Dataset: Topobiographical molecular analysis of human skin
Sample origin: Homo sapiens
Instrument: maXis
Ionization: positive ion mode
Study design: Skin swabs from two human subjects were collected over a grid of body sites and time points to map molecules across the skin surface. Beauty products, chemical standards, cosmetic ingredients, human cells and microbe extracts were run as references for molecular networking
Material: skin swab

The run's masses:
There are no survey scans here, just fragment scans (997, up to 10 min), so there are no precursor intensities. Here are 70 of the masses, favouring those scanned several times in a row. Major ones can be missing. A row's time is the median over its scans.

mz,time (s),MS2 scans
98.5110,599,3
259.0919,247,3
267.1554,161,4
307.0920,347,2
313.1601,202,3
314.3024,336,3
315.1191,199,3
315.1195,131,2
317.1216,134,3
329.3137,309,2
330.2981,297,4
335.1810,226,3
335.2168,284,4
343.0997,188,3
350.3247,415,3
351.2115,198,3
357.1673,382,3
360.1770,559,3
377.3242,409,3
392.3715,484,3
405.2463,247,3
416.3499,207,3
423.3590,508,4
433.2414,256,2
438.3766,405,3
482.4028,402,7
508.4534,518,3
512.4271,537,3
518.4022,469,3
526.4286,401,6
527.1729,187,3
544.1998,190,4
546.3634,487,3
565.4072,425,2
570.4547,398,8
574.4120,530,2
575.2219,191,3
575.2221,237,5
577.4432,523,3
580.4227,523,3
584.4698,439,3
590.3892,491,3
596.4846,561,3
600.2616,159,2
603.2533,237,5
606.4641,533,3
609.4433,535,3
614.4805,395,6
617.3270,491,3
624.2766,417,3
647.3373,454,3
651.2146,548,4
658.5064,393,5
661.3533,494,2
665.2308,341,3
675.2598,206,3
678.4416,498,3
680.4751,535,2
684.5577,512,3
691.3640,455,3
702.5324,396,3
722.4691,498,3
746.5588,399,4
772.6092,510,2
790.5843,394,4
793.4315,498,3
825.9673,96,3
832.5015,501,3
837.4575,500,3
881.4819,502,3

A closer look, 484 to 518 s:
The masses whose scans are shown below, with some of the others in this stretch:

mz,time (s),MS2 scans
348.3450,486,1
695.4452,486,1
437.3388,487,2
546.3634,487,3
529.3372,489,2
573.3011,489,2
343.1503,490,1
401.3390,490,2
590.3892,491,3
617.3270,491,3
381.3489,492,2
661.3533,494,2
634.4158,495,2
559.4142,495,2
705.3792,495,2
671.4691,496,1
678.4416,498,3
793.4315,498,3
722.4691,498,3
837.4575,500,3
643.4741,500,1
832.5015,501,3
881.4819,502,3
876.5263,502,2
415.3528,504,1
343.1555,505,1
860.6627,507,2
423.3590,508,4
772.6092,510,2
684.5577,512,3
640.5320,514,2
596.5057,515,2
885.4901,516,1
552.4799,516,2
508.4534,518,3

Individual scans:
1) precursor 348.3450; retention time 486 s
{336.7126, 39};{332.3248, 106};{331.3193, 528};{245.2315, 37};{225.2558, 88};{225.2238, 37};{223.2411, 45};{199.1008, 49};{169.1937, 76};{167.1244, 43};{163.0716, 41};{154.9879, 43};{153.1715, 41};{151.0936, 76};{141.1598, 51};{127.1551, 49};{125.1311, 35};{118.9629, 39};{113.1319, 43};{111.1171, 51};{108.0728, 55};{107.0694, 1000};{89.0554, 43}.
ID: Likely formula C20H42O3 ([M+NH4]+, ion C20H46NO3+). This scan alone may not settle the call.
Possible structures for C20H42O3 [M+NH4]+ (probability): 2-(2-hexadecoxyethoxy)ethanol, CCCCCCCCCCCCCCCCOCCOCCO 0.28; something else 0.72
Peak formulas, by exact mass: 331.3193 = C20H43O3+; 169.1937 = C12H25+; 113.1319 = C8H17+; 111.1171 = C8H15+; 107.0694 = C4H11O3+

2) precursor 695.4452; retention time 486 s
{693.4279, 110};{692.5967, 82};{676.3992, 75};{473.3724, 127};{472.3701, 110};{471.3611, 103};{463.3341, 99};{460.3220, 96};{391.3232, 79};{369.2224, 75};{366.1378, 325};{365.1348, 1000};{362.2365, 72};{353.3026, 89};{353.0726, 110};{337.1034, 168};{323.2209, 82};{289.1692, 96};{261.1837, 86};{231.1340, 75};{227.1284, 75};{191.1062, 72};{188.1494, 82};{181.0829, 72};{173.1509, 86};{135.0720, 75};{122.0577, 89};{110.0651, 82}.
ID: Ion formula probably C37H68KO9+. Another ion of the same compound would help confirm this.
Peak formulas, by exact mass: 473.3724 = C29H54KO2+; 463.3341 = C28H47O5+; 353.3026 = C22H41O3+; 323.2209 = C19H31O4+; 261.1837 = C17H25O2+; 231.1340 = C15H19O2+; 227.1284 = C12H19O4+; 191.1062 = C12H15O2+; 181.0829 = C10H13O3+; 173.1509 = C10H21O2+

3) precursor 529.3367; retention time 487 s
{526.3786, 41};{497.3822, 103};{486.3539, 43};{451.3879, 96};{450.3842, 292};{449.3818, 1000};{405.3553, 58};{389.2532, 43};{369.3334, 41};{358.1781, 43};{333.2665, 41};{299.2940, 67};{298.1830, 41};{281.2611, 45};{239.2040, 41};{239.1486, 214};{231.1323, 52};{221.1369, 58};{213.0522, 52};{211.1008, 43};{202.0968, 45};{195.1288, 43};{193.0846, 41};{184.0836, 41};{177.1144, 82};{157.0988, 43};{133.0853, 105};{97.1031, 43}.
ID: Likely formula C25H52O9S ([M+H]+, ion C25H53O9S+). This scan alone may not settle the call.
Possible structures for C25H52O9S [M+H]+ (probability): CCCCCCCCCCCCCCCOCCOCCOCCOCCOCCOS(=O)(=O)O 0.33; something else 0.67
Peak formulas, by exact mass: 449.3818 = C25H53O6+; 405.3553 = C23H49O5+; 369.3334 = C23H45O3+; 299.2940 = C19H39O2+; 239.1486 = C10H23O6+; 211.1008 = C8H19O4S+; 193.0846 = C11H13O3+; 157.0988 = C12H13+; 133.0853 = C6H13O3+

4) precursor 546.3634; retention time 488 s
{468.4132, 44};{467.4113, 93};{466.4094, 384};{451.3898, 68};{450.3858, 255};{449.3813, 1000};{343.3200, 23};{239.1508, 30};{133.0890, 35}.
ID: Elutes with scan 3, and the two masses fit one molecule, C25H52O9S, as [M+H]+ there and [M+NH4]+ here. Tentatively CCCCCCCCCCCCCCCOCCOCCOCCOCCOCCOS(=O)(=O)O or a related isomer (C25H52O9S, [M+NH4]+).
Peak formulas, by exact mass: 449.3813 = C25H53O6+

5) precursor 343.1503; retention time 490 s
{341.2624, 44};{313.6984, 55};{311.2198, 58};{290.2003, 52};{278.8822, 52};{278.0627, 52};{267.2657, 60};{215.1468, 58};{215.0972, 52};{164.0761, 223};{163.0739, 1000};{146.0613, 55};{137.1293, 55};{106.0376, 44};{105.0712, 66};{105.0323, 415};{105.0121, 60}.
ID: Tentatively Di(propylene glycol) dibenzoate, CC(COCC(C)OC(=O)c1ccccc1)OC(=O)c1ccccc1 or a related isomer (C20H22O5, [M+H]+). This scan alone may not settle the call.
Possible structures for C20H22O5 [M+H]+ (probability): Di(propylene glycol) dibenzoate, CC(COCC(C)OC(=O)c1ccccc1)OC(=O)c1ccccc1 0.38; 3-(3-benzoyloxypropoxy)propyl benzoate, O=C(OCCCOCCCOC(=O)c1ccccc1)c1ccccc1 0.10; 2-(2-benzoyloxypropoxy)propyl benzoate, CC(COC(=O)c1ccccc1)OCC(C)OC(=O)c1ccccc1 0.07; something else 0.45
Peak formulas, by exact mass: 163.0739 = C10H11O2+; 105.0323 = C7H5O+

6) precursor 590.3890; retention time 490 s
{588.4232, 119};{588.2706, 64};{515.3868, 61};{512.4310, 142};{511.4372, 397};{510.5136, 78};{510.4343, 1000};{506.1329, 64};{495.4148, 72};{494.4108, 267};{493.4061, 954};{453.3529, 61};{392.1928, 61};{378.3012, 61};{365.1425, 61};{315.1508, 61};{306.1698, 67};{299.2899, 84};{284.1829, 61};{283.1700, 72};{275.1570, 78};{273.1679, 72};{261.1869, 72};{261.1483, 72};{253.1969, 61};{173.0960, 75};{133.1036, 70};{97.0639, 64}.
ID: Ion formula probably C27H60NO10S+.

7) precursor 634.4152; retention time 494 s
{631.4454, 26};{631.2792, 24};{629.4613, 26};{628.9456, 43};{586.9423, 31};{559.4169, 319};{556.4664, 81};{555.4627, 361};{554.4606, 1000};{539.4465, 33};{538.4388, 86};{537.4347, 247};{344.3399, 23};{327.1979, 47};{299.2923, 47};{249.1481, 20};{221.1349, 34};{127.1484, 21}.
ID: Likely formula C29H60O11S ([M+NH4]+, ion C29H64NO11S+).

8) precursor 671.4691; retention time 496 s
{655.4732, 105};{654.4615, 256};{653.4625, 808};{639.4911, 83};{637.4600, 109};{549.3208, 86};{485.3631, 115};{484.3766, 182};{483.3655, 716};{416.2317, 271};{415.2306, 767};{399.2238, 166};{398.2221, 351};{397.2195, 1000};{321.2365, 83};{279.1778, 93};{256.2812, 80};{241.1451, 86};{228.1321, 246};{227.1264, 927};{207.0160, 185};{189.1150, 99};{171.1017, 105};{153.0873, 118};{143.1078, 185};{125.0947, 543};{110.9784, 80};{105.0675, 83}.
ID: Ion formula probably C37H67O10+.
Peak formulas, by exact mass: 653.4625 = C37H65O9+; 483.3655 = C28H51O6+; 415.2306 = C21H35O8+; 397.2195 = C21H33O7+; 279.1778 = C13H27O6+; 227.1264 = C12H19O4+; 171.1017 = C9H15O3+; 125.0947 = C8H13O+; 105.0675 = C8H9+

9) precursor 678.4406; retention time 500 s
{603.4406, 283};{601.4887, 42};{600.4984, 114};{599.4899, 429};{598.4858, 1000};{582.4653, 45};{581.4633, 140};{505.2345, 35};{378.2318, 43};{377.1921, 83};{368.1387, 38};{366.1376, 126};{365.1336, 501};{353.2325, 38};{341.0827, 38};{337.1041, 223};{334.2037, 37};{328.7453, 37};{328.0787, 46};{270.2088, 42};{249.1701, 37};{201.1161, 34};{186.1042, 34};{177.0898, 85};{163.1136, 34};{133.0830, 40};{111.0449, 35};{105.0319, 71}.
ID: Ion formula probably C31H68NO12S+. Another ion of the same compound would help confirm this.

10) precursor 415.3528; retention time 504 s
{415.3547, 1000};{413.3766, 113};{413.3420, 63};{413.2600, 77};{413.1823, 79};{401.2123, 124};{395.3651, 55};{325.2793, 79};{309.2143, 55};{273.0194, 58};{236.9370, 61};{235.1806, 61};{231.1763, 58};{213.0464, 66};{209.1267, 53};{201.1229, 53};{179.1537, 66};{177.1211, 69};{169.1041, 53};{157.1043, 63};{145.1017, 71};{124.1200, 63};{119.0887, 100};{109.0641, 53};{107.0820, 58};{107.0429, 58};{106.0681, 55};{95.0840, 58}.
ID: Ion formula probably C28H47O2+. This scan alone may not settle the call.

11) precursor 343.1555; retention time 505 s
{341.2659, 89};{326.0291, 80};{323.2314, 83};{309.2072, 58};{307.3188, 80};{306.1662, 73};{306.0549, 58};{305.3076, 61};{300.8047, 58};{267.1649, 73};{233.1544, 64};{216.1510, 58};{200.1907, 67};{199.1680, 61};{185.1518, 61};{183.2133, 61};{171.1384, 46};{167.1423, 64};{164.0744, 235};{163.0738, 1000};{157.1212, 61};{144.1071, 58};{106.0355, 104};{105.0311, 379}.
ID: Tentatively Di(propylene glycol) dibenzoate, CC(COCC(C)OC(=O)c1ccccc1)OC(=O)c1ccccc1 (C20H22O5, [M+H]+). This scan alone may not settle the call.
Possible structures for C20H22O5 [M+H]+ (probability): Di(propylene glycol) dibenzoate, CC(COCC(C)OC(=O)c1ccccc1)OC(=O)c1ccccc1 0.54; 2-(2-benzoyloxypropoxy)propyl benzoate, CC(COC(=O)c1ccccc1)OCC(C)OC(=O)c1ccccc1 0.06; 3-(3-benzoyloxypropoxy)propyl benzoate, O=C(OCCCOCCCOC(=O)c1ccccc1)c1ccccc1 0.04; something else 0.36
Peak formulas, by exact mass: 163.0738 = C10H11O2+; 157.1212 = C9H17O2+; 105.0311 = C7H5O+

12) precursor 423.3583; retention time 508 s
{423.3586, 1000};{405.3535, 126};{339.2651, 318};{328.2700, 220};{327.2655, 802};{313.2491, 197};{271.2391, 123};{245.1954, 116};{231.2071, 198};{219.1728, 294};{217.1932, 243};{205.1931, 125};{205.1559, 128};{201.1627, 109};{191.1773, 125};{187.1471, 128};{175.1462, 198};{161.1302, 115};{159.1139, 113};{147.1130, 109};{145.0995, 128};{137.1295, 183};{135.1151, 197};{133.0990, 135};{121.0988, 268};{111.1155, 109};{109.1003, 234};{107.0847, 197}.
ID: Likely formula C30H46O ([M+H]+, ion C30H47O+).
Peak formulas, by exact mass: 423.3586 = C30H47O+ precursor; 405.3535 = C30H45+; 339.2651 = C24H35O+; 327.2655 = C23H35O+; 313.2491 = C22H33O+; 271.2391 = C20H31+; 231.2071 = C17H27+; 219.1728 = C15H23O+; 217.1932 = C16H25+; 205.1931 = C15H25+; 205.1559 = C14H21O+; 201.1627 = C15H21+; 191.1773 = C14H23+; 187.1471 = C14H19+; 175.1462 = C13H19+; 161.1302 = C12H17+; 145.0995 = C11H13+; 135.1151 = C10H15+; 133.0990 = C10H13+; 121.0988 = C9H13+; 111.1155 = C8H15+; 109.1003 = C8H13+; 107.0847 = C8H11+

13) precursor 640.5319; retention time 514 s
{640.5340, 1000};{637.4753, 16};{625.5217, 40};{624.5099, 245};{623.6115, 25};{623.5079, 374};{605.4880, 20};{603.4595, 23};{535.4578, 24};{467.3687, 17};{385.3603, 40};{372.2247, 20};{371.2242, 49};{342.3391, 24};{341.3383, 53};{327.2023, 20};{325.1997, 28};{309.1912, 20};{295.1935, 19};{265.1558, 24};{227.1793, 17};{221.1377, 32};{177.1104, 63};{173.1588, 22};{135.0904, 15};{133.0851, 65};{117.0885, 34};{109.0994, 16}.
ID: Tentatively CCCCCCCCCCCCCCCCCCOCCOCCOCCOCCOCCOCCOCCOCCO or a related isomer (C34H70O9, [M+NH4]+). This scan alone may not settle the call.
Peak formulas, by exact mass: 640.5340 = C34H74NO9+ precursor; 623.5079 = C34H71O9+; 605.4880 = C34H69O8+; 535.4578 = C30H63O7+; 371.2242 = C16H35O9+; 341.3383 = C22H45O2+; 325.1997 = C18H29O5+; 309.1912 = C14H29O7+; 227.1793 = C17H23+; 117.0885 = C6H13O2+; 109.0994 = C8H13+

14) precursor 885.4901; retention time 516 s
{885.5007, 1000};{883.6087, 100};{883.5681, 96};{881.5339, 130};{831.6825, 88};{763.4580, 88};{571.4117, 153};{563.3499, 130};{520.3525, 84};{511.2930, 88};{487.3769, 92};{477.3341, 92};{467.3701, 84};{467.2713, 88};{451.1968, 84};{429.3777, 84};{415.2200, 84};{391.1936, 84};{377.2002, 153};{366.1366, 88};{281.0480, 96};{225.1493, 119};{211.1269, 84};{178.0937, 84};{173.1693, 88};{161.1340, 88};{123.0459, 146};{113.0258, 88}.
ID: Likely formula C47H74O14 ([M+Na]+, ion C47H74NaO14+). Another ion of the same compound would help confirm this.
Peak formulas, by exact mass: 885.5007 = C47H74NaO14+ precursor; 511.2930 = C27H43O9+; 225.1493 = C13H21O3+; 211.1269 = C10H20NaO3+

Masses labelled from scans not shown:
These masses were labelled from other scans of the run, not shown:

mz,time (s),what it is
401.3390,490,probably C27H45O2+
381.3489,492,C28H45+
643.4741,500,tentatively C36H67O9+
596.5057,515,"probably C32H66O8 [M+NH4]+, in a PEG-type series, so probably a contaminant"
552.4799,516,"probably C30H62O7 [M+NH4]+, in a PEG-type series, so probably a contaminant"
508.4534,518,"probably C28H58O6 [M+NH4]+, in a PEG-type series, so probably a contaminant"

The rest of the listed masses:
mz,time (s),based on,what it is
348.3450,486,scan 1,"probably C20H42O3 [M+NH4]+, in a PEG-type series, so probably a contaminant"
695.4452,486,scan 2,tentatively C37H68KO9+
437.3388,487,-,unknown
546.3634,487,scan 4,"tentatively CCCCCCCCCCCCCCCOCCOCCOCCOCCOCCOS(=O)(=O)O or an isomer, C25H52O9S [M+NH4]+, usually a lab contaminant"
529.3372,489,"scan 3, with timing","probably [M+H]+ of the molecule that gives 546.3634 (tentatively CCCCCCCCCCCCCCCOCCOCCOCCOCCOCCOS(=O)(=O)O or an isomer), usually a lab contaminant"
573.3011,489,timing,"probably [M+2Na-H]+ of the molecule that gives 546.3634 (tentatively CCCCCCCCCCCCCCCOCCOCCOCCOCCOCCOS(=O)(=O)O or an isomer), usually a lab contaminant"
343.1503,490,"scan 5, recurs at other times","tentatively Di(propylene glycol) dibenzoate or an isomer, C20H22O5 [M+H]+, usually a lab contaminant (perhaps background, or a peak's tail)"
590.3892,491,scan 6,"tentatively C27H60NO10S+, in a PEG-type series, so probably a contaminant"
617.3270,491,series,"likely a PEG-type polymer or detergent, one of a series with steps of C2H4O"
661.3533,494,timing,"probably [M+2Na-H]+ of the molecule that gives 634.4158 (C29H60O11S), in a PEG-type series, so probably a contaminant"
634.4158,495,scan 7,"probably C29H60O11S [M+NH4]+, in a PEG-type series, so probably a contaminant"
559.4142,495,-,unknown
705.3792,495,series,"likely a PEG-type polymer or detergent, one of a series with steps of C2H4O"
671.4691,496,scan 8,tentatively C37H67O10+
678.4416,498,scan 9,"tentatively C31H68NO12S+, in a PEG-type series, so probably a contaminant"
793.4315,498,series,"likely a PEG-type polymer or detergent, one of a series with steps of C2H4O"
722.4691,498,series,"likely a PEG-type polymer or detergent, one of a series with steps of C2H4O"
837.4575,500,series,"likely a PEG-type polymer or detergent, one of a series with steps of C2H4O"
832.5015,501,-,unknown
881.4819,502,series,"likely a PEG-type polymer or detergent, one of a series with steps of C2H4O"
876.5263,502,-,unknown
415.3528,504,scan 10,tentatively C28H47O2+
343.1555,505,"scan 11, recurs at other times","tentatively Di(propylene glycol) dibenzoate, C20H22O5 [M+H]+, usually a lab contaminant (perhaps background, or a peak's tail)"
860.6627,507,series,"likely a PEG-type polymer or detergent, one of a series with steps of C2H4O"
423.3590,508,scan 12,probably C30H46O [M+H]+
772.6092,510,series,"likely a PEG-type polymer or detergent, one of a series with steps of C2H4O"
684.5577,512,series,"likely a PEG-type polymer or detergent, one of a series with steps of C2H4O"
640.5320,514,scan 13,"tentatively CCCCCCCCCCCCCCCCCCOCCOCCOCCOCCOCCOCCOCCOCCO or an isomer, C34H70O9 [M+NH4]+, usually a lab contaminant"
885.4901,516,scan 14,probably C47H74O14 [M+Na]+

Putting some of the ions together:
- At 487 s, 3 masses probably come from one molecule, tentatively CCCCCCCCCCCCCCCOCCOCCOCCOCCOCCOS(=O)(=O)O or an isomer (C25H52O9S), usually a lab contaminant: 546.3634 [M+NH4]+, 529.3372 [M+H]+ and 573.3011 [M+2Na-H]+.
- At 495 s, 2 masses probably come from one molecule, C29H60O11S, in a PEG-type series, so probably a contaminant: 634.4158 [M+NH4]+ and 661.3533 [M+2Na-H]+.